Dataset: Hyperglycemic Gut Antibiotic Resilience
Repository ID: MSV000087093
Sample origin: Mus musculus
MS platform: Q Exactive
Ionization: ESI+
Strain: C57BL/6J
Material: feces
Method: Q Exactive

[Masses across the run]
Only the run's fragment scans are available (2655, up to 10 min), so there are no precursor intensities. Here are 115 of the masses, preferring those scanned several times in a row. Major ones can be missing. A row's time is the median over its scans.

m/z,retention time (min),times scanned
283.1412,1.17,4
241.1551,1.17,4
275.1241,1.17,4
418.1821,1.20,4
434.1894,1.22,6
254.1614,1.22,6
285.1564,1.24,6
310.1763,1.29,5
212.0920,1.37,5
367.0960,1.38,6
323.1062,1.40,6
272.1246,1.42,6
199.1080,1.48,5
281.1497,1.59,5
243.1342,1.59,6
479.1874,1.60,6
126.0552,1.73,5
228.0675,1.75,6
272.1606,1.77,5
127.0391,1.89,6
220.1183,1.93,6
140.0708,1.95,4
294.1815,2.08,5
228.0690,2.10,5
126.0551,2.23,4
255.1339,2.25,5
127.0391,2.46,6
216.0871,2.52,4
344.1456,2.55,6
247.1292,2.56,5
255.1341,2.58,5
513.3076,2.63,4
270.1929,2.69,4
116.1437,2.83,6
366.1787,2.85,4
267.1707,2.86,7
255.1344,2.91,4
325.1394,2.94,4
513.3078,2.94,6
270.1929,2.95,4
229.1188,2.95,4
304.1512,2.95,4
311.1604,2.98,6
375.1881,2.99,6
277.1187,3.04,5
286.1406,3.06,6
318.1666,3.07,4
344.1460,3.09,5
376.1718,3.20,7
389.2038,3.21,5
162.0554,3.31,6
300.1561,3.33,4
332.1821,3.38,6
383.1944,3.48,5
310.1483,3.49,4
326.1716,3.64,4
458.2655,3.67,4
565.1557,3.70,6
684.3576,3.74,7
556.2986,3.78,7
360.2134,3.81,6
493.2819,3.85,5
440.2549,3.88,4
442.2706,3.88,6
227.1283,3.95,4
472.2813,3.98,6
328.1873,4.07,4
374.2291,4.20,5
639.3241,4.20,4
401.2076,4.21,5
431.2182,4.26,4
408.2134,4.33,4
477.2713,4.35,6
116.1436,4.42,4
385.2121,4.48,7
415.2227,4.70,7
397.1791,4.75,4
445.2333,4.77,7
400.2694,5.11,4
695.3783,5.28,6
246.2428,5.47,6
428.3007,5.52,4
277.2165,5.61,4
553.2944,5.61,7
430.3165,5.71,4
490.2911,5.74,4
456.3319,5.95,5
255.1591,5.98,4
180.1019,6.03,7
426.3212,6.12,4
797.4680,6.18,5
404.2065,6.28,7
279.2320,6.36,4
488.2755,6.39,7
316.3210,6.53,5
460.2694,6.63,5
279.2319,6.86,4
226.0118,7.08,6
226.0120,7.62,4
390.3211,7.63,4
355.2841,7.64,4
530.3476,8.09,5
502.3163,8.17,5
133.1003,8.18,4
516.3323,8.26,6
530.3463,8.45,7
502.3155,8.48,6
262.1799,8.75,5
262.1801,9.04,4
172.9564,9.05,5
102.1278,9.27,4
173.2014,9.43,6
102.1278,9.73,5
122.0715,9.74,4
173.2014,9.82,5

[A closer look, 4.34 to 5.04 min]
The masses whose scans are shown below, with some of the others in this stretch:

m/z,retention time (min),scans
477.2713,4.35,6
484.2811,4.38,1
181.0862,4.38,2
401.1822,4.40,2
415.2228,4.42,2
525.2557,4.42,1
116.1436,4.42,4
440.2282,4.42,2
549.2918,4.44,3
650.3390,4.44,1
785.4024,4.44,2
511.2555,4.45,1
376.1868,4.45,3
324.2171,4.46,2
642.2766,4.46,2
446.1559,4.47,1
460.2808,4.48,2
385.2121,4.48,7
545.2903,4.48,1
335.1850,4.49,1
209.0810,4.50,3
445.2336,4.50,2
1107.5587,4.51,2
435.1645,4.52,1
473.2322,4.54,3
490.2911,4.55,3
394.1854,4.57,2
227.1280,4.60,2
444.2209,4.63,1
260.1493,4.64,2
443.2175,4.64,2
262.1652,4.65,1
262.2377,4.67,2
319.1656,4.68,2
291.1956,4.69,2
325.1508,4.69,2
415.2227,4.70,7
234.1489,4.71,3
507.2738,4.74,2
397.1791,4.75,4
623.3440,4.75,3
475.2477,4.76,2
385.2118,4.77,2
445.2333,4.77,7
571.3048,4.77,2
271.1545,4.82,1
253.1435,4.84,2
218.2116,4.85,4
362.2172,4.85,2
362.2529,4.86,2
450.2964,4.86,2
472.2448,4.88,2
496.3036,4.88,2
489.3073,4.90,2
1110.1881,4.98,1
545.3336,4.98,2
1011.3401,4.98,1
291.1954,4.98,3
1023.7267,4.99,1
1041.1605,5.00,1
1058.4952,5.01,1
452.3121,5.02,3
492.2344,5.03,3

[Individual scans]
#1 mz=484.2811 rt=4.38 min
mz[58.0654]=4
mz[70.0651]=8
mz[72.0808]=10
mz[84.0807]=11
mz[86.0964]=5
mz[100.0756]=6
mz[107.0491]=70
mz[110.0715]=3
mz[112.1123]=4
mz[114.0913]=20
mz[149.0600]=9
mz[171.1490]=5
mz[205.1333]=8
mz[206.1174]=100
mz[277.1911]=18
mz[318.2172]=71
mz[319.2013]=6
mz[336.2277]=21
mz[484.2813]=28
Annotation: [M+H]+ of C27H37N3O5; best candidate, uncertain: CC(=O)NCCCCN(CCCNC(=O)CCc1ccc(O)cc1)C(=O)CCc1ccc(O)cc1. Estimated probability 0.64.
Chance of each structure for C27H37N3O5 [M+H]+: CC(=O)NCCCCN(CCCNC(=O)CCc1ccc(O)cc1)C(=O)CCc1ccc(O)cc1 0.64 | not listed 0.36
Fragment ions: 70.0651 C4H8N+ | 72.0808 C4H10N+ | 84.0807 C5H10N+ | 86.0964 C5H12N+ | 100.0756 C5H10NO+ | 107.0491 C7H7O+ | 112.1123 C7H14N+ | 114.0913 C6H12NO+ | 149.0600 C9H9O2+ | 171.1490 C9H19N2O+ | 205.1333 C12H17N2O+ | 206.1174 C12H16NO2+ | 277.1911 C16H25N2O2+ | 318.2172 C18H28N3O2+ | 319.2013 C18H27N2O3+ | 336.2277 C18H30N3O3+ | 484.2813 C27H38N3O5+ (precursor)

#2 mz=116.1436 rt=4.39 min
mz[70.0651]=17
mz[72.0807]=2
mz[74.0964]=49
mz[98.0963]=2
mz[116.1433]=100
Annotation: C7H18N+; most likely C7H17N as [M+H]+. No structure assigned. Estimated probability 0.88. Likely class: Organonitrogen compounds.
Fragment ions: 74.0964 C4H12N+ loss of C3H6 | 116.1433 C7H18N+ (precursor)

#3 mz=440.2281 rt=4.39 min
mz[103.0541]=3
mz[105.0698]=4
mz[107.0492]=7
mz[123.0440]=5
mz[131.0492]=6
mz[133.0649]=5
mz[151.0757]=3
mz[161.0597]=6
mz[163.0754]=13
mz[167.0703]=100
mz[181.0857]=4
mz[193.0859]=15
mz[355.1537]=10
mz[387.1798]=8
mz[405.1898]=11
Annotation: [M+NH4]+ of C22H30O8; best candidate, uncertain: 5,5'-Dimethoxysecoisolariciresinol, COc1cc(CC(CO)C(CO)Cc2cc(OC)c(O)c(OC)c2)cc(OC)c1O. Estimated probability 0.53. Likely class: Dibenzylbutane lignans.
Chance of each structure for C22H30O8 [M+NH4]+: 5,5'-Dimethoxysecoisolariciresinol, COc1cc(CC(CO)C(CO)Cc2cc(OC)c(O)c(OC)c2)cc(OC)c1O 0.53 | not listed 0.47
Fragment ions: 105.0698 C8H9+ | 107.0492 C7H7O+ | 123.0440 C7H7O2+ | 131.0492 C9H7O+ | 133.0649 C9H9O+ | 161.0597 C10H9O2+ | 163.0754 C10H11O2+ | 167.0703 C9H11O3+ | 181.0857 C10H13O3+ | 193.0859 C11H13O3+ | 355.1537 C21H23O5+ | 387.1798 C22H27O6+ loss of 2 H2O + NH3 | 405.1898 C22H29O7+ loss of H2O + NH3

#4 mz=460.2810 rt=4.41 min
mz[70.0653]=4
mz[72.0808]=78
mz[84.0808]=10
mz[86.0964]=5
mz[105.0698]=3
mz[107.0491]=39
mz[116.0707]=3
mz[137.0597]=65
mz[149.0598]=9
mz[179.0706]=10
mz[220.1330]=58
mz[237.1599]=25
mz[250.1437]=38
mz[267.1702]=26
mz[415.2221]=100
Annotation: Tentative composition C25H38N3O5+. Another ion of the same compound would help confirm this. Estimated probability 0.54.
Fragment ions: 72.0808 C4H10N+ | 84.0808 C5H10N+ | 86.0964 C5H12N+ | 107.0491 C7H7O+ | 137.0597 C8H9O2+ | 149.0598 C9H9O2+ | 179.0706 C10H11O3+ | 220.1330 C13H18NO2+ | 237.1599 C13H21N2O2+ | 250.1437 C14H20NO3+ | 267.1702 C14H23N2O3+ | 415.2221 C23H31N2O5+ loss of C2H7N

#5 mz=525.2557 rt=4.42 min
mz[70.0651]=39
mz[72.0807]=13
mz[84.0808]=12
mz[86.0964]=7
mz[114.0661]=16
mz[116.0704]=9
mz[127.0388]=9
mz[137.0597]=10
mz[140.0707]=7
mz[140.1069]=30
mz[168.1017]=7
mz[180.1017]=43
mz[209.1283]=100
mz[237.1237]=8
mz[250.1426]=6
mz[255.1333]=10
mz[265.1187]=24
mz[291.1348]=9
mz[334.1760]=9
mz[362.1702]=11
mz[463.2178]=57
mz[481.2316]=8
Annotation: By mass alone: 140.0707 C7H10NO2+, 116.0704 C5H10NO2+, 114.0661 C4H8N3O+, 86.0964 C5H12N+, 84.0808 C5H10N+, 72.0807 C4H10N+, 70.0651 C4H8N+. Commonly read as 70.0651 (proline immonium), though other structures fit. Formula candidates: C24H37N4O9+, score 0.09.

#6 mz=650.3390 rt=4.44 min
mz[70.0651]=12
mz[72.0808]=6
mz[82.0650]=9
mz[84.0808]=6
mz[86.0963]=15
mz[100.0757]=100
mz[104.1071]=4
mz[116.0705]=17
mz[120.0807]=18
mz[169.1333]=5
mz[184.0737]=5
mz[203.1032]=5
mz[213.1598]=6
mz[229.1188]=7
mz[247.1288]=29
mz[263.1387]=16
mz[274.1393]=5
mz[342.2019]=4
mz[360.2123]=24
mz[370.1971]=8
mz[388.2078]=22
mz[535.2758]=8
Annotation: C31H48N5O10+; most likely C31H47N5O10 as [M+H]+. No structure assigned. Estimated probability 0.75.
Fragment ions: 70.0651 C4H8N+ | 72.0808 C4H10N+ | 82.0650 C5H8N+ | 84.0808 C5H10N+ | 86.0963 C5H12N+ | 100.0757 C5H10NO+ | 116.0705 C5H10NO2+ | 120.0807 C8H10N+ | 169.1333 C9H17N2O+ | 203.1032 C8H15N2O4+ | 213.1598 C11H21N2O2+ | 229.1188 C10H17N2O4+ | 247.1288 C10H19N2O5+ | 263.1387 C14H19N2O3+ | 274.1393 C11H20N3O5+ | 342.2019 C16H28N3O5+ | 360.2123 C16H30N3O6+ | 370.1971 C17H28N3O6+ | 388.2078 C17H30N3O7+ | 535.2758 C26H39N4O8+

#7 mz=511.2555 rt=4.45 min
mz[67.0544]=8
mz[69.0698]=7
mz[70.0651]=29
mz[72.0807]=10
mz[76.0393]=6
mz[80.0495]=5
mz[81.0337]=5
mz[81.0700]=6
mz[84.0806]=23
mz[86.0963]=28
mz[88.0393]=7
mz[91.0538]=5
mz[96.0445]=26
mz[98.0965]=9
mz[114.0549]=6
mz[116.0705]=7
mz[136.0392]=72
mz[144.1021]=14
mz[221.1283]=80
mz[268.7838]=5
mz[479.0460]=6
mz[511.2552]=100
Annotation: By mass alone: 144.1021 C7H14NO2+, 116.0705 C5H10NO2+, 114.0549 C5H8NO2+, 98.0965 C6H12N+, 96.0445 C5H6NO+, 91.0538 C7H7+, 88.0393 C3H6NO2+, 86.0963 C5H12N+, 84.0806 C5H10N+, 81.0700 C6H9+, 81.0337 C5H5O+, 80.0495 C5H6N+, 76.0393 C2H6NO2+, 72.0807 C4H10N+, 70.0651 C4H8N+, 69.0698 C5H9+, 67.0544 C5H7+. Commonly read as 86.0963 (leucine or isoleucine immonium), 84.0806 (lysine or pipecolate immonium), 70.0651 (proline immonium), though other structures fit. Formula candidates: C27H35N4O6+, score 0.08.

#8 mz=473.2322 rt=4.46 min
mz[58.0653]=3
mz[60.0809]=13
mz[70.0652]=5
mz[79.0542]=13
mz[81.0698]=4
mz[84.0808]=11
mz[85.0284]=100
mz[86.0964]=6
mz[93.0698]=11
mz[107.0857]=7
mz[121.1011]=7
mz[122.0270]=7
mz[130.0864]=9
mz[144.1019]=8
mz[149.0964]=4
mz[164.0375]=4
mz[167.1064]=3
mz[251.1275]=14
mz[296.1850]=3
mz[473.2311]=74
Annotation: Tentative composition C22H37N2O7S+. This scan alone may not settle the call. Estimated probability 0.76.
Fragment ions: 60.0809 C3H10N+ | 70.0652 C4H8N+ | 79.0542 C6H7+ | 84.0808 C5H10N+ | 85.0284 C4H5O2+ | 86.0964 C5H12N+ | 93.0698 C7H9+ | 107.0857 C8H11+ | 121.1011 C9H13+ | 122.0270 C3H8NO2S+ | 130.0864 C6H12NO2+ | 144.1019 C7H14NO2+ | 164.0375 C5H10NO3S+ | 251.1275 C14H19O4+ | 473.2311 C22H37N2O7S+ (precursor)

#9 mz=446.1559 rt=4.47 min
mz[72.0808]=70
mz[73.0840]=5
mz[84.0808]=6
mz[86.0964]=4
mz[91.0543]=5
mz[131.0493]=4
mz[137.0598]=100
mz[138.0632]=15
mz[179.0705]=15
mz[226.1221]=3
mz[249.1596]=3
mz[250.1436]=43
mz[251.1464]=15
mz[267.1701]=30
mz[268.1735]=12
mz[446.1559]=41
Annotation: By mass alone: 91.0543 C7H7+, 84.0808 C5H10N+, 72.0808 C4H10N+.

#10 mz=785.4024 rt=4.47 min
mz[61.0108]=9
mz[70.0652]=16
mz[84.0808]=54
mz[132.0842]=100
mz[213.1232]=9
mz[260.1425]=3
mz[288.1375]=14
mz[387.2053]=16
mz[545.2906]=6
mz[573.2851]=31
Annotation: C38H57N8O8S+; most likely C38H56N8O8S as [M+H]+. No structure assigned. Estimated probability 0.79.
Chance of each structure for C38H56N8O8S [M+H]+: CSCCC(C(=O)NC(CCC(N)=O)C(=O)NC(C(=O)NC(Cc1c[nH]c2ccccc12)C(=O)N1CCCC1C(=O)N1CCCC1C(=O)O)C(C)C)N(C)C (in silico) 0.10 | not listed 0.90
Fragment ions: 61.0108 C2H5S+ | 70.0652 C4H8N+ | 84.0808 C5H10N+ | 132.0842 C6H14NS+

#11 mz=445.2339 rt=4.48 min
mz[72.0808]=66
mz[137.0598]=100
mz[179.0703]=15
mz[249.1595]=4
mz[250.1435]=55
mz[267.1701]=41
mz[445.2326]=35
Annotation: [M+H]+ of C24H32N2O6; best candidate, uncertain: JBIR-94, COc1cc(CCC(=O)NCCCCNC(=O)CCc2ccc(O)c(OC)c2)ccc1O. Estimated probability 0.69. Likely class: Phenols.
Chance of each structure for C24H32N2O6 [M+H]+: JBIR-94, COc1cc(CCC(=O)NCCCCNC(=O)CCc2ccc(O)c(OC)c2)ccc1O 0.69 | not listed 0.31
Fragment ions: 72.0808 C4H10N+ | 137.0598 C8H9O2+ | 179.0703 C10H11O3+ | 250.1435 C14H20NO3+ | 267.1701 C14H23N2O3+ | 445.2326 C24H33N2O6+ (precursor)

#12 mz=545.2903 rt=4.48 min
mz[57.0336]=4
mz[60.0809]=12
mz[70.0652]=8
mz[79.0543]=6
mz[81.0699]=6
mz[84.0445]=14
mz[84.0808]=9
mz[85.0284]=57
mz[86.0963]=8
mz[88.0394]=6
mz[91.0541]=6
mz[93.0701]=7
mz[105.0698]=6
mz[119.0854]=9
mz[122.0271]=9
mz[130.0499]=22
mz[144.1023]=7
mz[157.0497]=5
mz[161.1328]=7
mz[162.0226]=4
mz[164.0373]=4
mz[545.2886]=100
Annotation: By mass alone: 161.1328 C12H17+, 144.1023 C7H14NO2+, 130.0499 C5H8NO3+, 119.0854 C9H11+, 105.0698 C8H9+, 93.0701 C7H9+, 91.0541 C7H7+, 88.0394 C3H6NO2+, 86.0963 C5H12N+, 85.0284 C4H5O2+, 84.0808 C5H10N+, 84.0445 C4H6NO+, 81.0699 C6H9+, 79.0543 C6H7+, 70.0652 C4H8N+, 60.0809 C3H10N+, 57.0336 C3H5O+. Commonly read as 85.0284 (the acylcarnitine marker), 84.0808 (lysine or pipecolate immonium), 84.0445 (glutamate or glutamine fragment), though other structures fit. Formula candidates: C26H45N2O8S+, score 0.08.

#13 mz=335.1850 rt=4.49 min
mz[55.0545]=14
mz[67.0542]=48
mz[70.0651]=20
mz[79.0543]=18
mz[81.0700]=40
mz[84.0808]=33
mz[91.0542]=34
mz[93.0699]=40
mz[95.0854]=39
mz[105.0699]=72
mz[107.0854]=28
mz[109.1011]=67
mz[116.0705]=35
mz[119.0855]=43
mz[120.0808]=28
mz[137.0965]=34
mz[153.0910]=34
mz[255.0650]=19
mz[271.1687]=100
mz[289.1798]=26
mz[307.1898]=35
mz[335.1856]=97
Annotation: Neutral losses: CO to 307.1898, CH2O2 to 289.1798, CH2O2 + H2O to 271.1687. By mass alone: 137.0965 C9H13O+, 120.0808 C8H10N+, 119.0855 C9H11+, 116.0705 C5H10NO2+, 109.1011 C8H13+, 107.0854 C8H11+, 105.0699 C8H9+, 95.0854 C7H11+, 93.0699 C7H9+, 91.0542 C7H7+, 84.0808 C5H10N+, 81.0700 C6H9+, 79.0543 C6H7+, 70.0651 C4H8N+, 67.0542 C5H7+, 55.0545 C4H7+. Commonly read as 120.0808 (phenylalanine immonium), 91.0542 (benzyl or tropylium), 84.0808 (lysine or pipecolate immonium), though other structures fit.

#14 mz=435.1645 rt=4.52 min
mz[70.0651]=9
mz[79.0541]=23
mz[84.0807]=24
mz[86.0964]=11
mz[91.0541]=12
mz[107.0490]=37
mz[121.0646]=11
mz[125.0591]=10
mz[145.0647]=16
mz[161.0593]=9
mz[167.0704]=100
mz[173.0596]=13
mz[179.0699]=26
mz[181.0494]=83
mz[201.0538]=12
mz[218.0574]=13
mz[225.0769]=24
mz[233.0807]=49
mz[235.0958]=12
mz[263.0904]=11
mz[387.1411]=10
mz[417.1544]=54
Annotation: Neutral losses: H2O to 417.1544. By mass alone: 91.0541 C7H7+, 86.0964 C5H12N+, 84.0807 C5H10N+, 79.0541 C6H7+, 70.0651 C4H8N+. Commonly read as 84.0807 (lysine or pipecolate immonium), though other structures fit. Formula candidates: C21H24N4NaO5+, score 0.14.

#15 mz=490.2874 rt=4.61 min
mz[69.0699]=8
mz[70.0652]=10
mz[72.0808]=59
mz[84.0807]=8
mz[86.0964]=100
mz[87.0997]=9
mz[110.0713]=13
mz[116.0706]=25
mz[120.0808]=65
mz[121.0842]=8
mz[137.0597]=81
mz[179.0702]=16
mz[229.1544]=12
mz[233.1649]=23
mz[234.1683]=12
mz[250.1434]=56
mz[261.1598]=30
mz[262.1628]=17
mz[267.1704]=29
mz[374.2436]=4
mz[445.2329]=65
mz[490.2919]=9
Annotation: Tentative composition C24H41N3NaO6+. Another ion of the same compound would help confirm this. Estimated probability 0.57.
Fragment ions: 69.0699 C5H9+ | 70.0652 C4H8N+ | 72.0808 C4H10N+ | 84.0807 C5H10N+ | 86.0964 C5H12N+ | 110.0713 C5H8N3+ | 116.0706 C5H10NO2+ | 120.0808 C8H10N+ | 137.0597 C8H9O2+ | 179.0702 C10H11O3+ | 229.1544 C11H21N2O3+ | 233.1649 C14H21N2O+ | 250.1434 C14H20NO3+ | 261.1598 C15H21N2O2+ | 267.1704 C14H23N2O3+ | 374.2436 C21H32N3O3+ | 445.2329 C22H34N2NaO6+ loss of C2H7N | 490.2919 C24H41N3NaO6+ (precursor)

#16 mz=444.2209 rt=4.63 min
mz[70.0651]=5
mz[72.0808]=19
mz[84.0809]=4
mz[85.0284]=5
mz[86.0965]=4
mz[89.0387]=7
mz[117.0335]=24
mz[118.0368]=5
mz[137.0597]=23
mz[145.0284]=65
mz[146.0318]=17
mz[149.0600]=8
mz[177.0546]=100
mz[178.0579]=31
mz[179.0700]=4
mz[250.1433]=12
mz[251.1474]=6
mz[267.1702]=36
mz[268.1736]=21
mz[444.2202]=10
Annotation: Tentative composition C24H31N2O6+. What was isolated is the M+1 isotope of that ion. Estimated probability 0.79.

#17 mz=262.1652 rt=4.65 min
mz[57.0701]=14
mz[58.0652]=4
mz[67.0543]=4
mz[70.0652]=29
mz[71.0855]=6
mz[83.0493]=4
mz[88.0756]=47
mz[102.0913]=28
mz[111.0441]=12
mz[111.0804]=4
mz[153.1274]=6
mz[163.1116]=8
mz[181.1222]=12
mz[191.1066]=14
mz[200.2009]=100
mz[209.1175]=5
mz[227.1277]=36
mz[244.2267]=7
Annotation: Ion formula C12H24NO5+; adduct and structure open. Estimated probability 0.98.
Fragment ions: 57.0701 C4H9+ | 71.0855 C5H11+ | 83.0493 C5H7O+ | 111.0441 C6H7O2+ | 153.1274 C10H17O+ | 163.1116 C11H15O+ | 181.1222 C11H17O2+ | 191.1066 C12H15O2+ | 209.1175 C12H17O3+ loss of 2 H2O + NH3 | 227.1277 C12H19O4+ loss of H2O + NH3

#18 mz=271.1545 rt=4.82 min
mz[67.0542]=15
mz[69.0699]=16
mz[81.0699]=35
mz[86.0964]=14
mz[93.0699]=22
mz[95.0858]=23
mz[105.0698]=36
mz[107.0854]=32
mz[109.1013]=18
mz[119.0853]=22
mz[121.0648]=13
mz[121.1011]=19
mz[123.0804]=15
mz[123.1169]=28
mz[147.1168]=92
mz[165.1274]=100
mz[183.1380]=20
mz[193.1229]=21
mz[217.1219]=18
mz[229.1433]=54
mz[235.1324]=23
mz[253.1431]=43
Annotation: Neutral losses: H2O to 253.1431, 2 H2O to 235.1324, C2H2O to 229.1433, C6H10O5 to 109.1013. By mass alone: 165.1274 C11H17O+, 147.1168 C11H15+, 123.1169 C9H15+, 123.0804 C8H11O+, 121.1011 C9H13+, 121.0648 C8H9O+, 119.0853 C9H11+, 109.1013 C8H13+, 107.0854 C8H11+, 105.0698 C8H9+, 95.0858 C7H11+, 93.0699 C7H9+, 86.0964 C5H12N+, 81.0699 C6H9+, 69.0699 C5H9+, 67.0542 C5H7+.

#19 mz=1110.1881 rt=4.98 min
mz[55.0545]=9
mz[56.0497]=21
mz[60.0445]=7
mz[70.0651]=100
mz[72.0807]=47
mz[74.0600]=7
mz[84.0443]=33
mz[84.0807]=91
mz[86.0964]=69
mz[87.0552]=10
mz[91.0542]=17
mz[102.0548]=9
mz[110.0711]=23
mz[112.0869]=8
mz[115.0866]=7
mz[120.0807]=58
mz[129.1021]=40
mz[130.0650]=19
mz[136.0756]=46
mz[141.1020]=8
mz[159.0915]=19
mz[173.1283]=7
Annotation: By mass alone: 159.0915 C10H11N2+, 136.0756 C8H10NO+, 130.0650 C9H8N+, 120.0807 C8H10N+, 115.0866 C5H11N2O+, 112.0869 C5H10N3+, 110.0711 C5H8N3+, 102.0548 C4H8NO2+, 91.0542 C7H7+, 87.0552 C3H7N2O+, 86.0964 C5H12N+, 84.0807 C5H10N+, 84.0443 C4H6NO+, 74.0600 C3H8NO+, 72.0807 C4H10N+, 70.0651 C4H8N+, 60.0445 C2H6NO+, 56.0497 C3H6N+, 55.0545 C4H7+. Commonly read as 159.0915 (tryptophan immonium), 136.0756 (tyrosine immonium), 130.0650 (indole methylene), though other structures fit.

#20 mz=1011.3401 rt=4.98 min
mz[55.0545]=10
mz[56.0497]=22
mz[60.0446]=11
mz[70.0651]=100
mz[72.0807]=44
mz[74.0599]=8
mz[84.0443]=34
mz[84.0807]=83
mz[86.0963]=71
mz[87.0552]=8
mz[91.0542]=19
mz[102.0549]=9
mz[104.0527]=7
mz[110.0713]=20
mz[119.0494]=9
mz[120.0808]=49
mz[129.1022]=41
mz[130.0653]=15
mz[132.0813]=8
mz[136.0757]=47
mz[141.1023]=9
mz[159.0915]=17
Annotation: By mass alone: 159.0915 C10H11N2+, 141.1023 C7H13N2O+, 136.0757 C8H10NO+, 132.0813 C9H10N+, 130.0653 C9H8N+, 129.1022 C6H13N2O+, 120.0808 C8H10N+, 102.0549 C4H8NO2+, 91.0542 C7H7+, 87.0552 C3H7N2O+, 86.0963 C5H12N+, 84.0807 C5H10N+, 84.0443 C4H6NO+, 74.0599 C3H8NO+, 72.0807 C4H10N+, 70.0651 C4H8N+, 60.0446 C2H6NO+, 56.0497 C3H6N+, 55.0545 C4H7+. Commonly read as 159.0915 (tryptophan immonium), 136.0757 (tyrosine immonium), 130.0653 (indole methylene), though other structures fit.

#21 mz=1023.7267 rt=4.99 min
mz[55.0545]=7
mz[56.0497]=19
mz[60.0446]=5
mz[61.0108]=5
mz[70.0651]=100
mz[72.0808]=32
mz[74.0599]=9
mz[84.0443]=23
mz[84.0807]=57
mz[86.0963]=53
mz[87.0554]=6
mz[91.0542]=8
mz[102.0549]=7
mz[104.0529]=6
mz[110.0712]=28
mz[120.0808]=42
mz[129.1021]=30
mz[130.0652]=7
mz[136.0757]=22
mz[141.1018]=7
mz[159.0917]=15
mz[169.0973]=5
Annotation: By mass alone: 159.0917 C10H11N2+, 136.0757 C8H10NO+, 130.0652 C9H8N+, 129.1021 C6H13N2O+, 120.0808 C8H10N+, 110.0712 C5H8N3+, 102.0549 C4H8NO2+, 91.0542 C7H7+, 87.0554 C3H7N2O+, 86.0963 C5H12N+, 84.0807 C5H10N+, 84.0443 C4H6NO+, 74.0599 C3H8NO+, 72.0808 C4H10N+, 70.0651 C4H8N+, 60.0446 C2H6NO+, 56.0497 C3H6N+, 55.0545 C4H7+. Commonly read as 136.0757 (tyrosine immonium), 120.0808 (phenylalanine immonium), 110.0712 (histidine immonium), though other structures fit.

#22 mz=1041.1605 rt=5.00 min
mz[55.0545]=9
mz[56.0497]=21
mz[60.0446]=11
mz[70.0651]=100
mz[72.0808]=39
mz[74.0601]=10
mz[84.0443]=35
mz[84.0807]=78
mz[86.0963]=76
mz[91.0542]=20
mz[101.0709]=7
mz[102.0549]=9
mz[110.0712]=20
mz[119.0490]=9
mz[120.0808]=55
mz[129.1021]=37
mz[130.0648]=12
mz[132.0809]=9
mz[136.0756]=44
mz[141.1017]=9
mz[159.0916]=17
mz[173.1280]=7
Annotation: By mass alone: 159.0916 C10H11N2+, 136.0756 C8H10NO+, 132.0809 C9H10N+, 130.0648 C9H8N+, 120.0808 C8H10N+, 110.0712 C5H8N3+, 102.0549 C4H8NO2+, 101.0709 C4H9N2O+, 91.0542 C7H7+, 86.0963 C5H12N+, 84.0807 C5H10N+, 84.0443 C4H6NO+, 74.0601 C3H8NO+, 72.0808 C4H10N+, 70.0651 C4H8N+, 60.0446 C2H6NO+, 56.0497 C3H6N+, 55.0545 C4H7+. Commonly read as 159.0916 (tryptophan immonium), 136.0756 (tyrosine immonium), 120.0808 (phenylalanine immonium), though other structures fit.

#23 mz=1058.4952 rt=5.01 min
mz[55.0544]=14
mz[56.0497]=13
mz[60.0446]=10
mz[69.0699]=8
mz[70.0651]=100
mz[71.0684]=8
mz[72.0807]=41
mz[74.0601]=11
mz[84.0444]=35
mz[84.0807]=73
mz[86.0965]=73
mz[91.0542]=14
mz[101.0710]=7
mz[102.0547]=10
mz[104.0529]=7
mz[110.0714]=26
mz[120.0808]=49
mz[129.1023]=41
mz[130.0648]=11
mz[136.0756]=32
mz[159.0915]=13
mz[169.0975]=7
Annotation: By mass alone: 159.0915 C10H11N2+, 136.0756 C8H10NO+, 130.0648 C9H8N+, 129.1023 C6H13N2O+, 120.0808 C8H10N+, 102.0547 C4H8NO2+, 101.0710 C4H9N2O+, 91.0542 C7H7+, 86.0965 C5H12N+, 84.0807 C5H10N+, 84.0444 C4H6NO+, 74.0601 C3H8NO+, 72.0807 C4H10N+, 70.0651 C4H8N+, 69.0699 C5H9+, 60.0446 C2H6NO+, 56.0497 C3H6N+, 55.0544 C4H7+. Commonly read as 136.0756 (tyrosine immonium), 120.0808 (phenylalanine immonium), 86.0965 (leucine or isoleucine immonium), though other structures fit.

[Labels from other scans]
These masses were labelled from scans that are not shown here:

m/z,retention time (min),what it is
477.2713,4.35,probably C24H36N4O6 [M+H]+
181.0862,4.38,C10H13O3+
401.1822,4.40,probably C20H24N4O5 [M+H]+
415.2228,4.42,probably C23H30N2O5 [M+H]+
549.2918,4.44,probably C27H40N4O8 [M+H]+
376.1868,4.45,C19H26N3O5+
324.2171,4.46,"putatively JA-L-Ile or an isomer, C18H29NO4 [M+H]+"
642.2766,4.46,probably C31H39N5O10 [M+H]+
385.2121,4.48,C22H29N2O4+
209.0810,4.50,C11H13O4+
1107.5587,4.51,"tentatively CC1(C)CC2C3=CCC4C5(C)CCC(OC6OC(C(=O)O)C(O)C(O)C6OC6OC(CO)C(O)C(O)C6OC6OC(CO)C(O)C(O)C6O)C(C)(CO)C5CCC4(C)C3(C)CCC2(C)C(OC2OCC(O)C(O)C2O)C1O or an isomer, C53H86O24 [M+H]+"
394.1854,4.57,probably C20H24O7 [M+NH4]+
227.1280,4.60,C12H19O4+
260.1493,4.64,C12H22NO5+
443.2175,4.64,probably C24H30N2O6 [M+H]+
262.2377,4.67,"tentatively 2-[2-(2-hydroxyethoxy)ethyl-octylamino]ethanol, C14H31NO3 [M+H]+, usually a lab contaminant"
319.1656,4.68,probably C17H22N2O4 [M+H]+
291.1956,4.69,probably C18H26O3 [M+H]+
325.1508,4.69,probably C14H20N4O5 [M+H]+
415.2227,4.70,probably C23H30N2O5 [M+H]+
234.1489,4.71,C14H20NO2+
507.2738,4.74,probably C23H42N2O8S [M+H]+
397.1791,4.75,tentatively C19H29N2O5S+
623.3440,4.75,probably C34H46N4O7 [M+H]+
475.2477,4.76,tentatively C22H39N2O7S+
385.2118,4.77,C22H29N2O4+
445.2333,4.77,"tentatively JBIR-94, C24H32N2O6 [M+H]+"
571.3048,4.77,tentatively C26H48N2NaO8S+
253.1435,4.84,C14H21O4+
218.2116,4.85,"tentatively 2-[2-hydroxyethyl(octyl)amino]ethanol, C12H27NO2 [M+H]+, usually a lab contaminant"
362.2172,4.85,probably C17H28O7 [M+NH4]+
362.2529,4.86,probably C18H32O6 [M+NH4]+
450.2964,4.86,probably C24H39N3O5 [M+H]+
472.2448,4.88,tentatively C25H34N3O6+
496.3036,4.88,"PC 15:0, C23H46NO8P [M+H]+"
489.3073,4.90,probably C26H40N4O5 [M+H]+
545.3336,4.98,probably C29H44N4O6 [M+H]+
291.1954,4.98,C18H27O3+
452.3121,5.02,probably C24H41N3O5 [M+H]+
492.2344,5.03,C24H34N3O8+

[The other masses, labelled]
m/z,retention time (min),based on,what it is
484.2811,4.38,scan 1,"tentatively CC(=O)NCCCCN(CCCNC(=O)CCc1ccc(O)cc1)C(=O)CCc1ccc(O)cc1, C27H37N3O5 [M+H]+"
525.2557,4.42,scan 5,unlabelled
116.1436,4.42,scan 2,probably C7H17N [M+H]+
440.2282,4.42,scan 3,"tentatively 5,5'-Dimethoxysecoisolariciresinol, C22H30O8 [M+NH4]+"
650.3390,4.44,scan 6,probably C31H47N5O10 [M+H]+
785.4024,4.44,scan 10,probably C38H56N8O8S [M+H]+
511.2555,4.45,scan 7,unlabelled
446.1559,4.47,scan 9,unlabelled
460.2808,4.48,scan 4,tentatively C25H38N3O5+
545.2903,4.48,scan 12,unlabelled
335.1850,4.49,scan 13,unlabelled
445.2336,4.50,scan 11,"tentatively JBIR-94, C24H32N2O6 [M+H]+"
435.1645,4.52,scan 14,unlabelled
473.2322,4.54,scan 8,tentatively C22H37N2O7S+
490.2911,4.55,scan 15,tentatively C24H41N3NaO6+
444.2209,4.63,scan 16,perhaps an isotope peak of C24H31N2O6+
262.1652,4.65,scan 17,C12H24NO5+
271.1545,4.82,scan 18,unlabelled
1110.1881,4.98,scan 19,unlabelled
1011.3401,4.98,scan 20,unlabelled
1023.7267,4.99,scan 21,unlabelled
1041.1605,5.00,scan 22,unlabelled
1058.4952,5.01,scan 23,unlabelled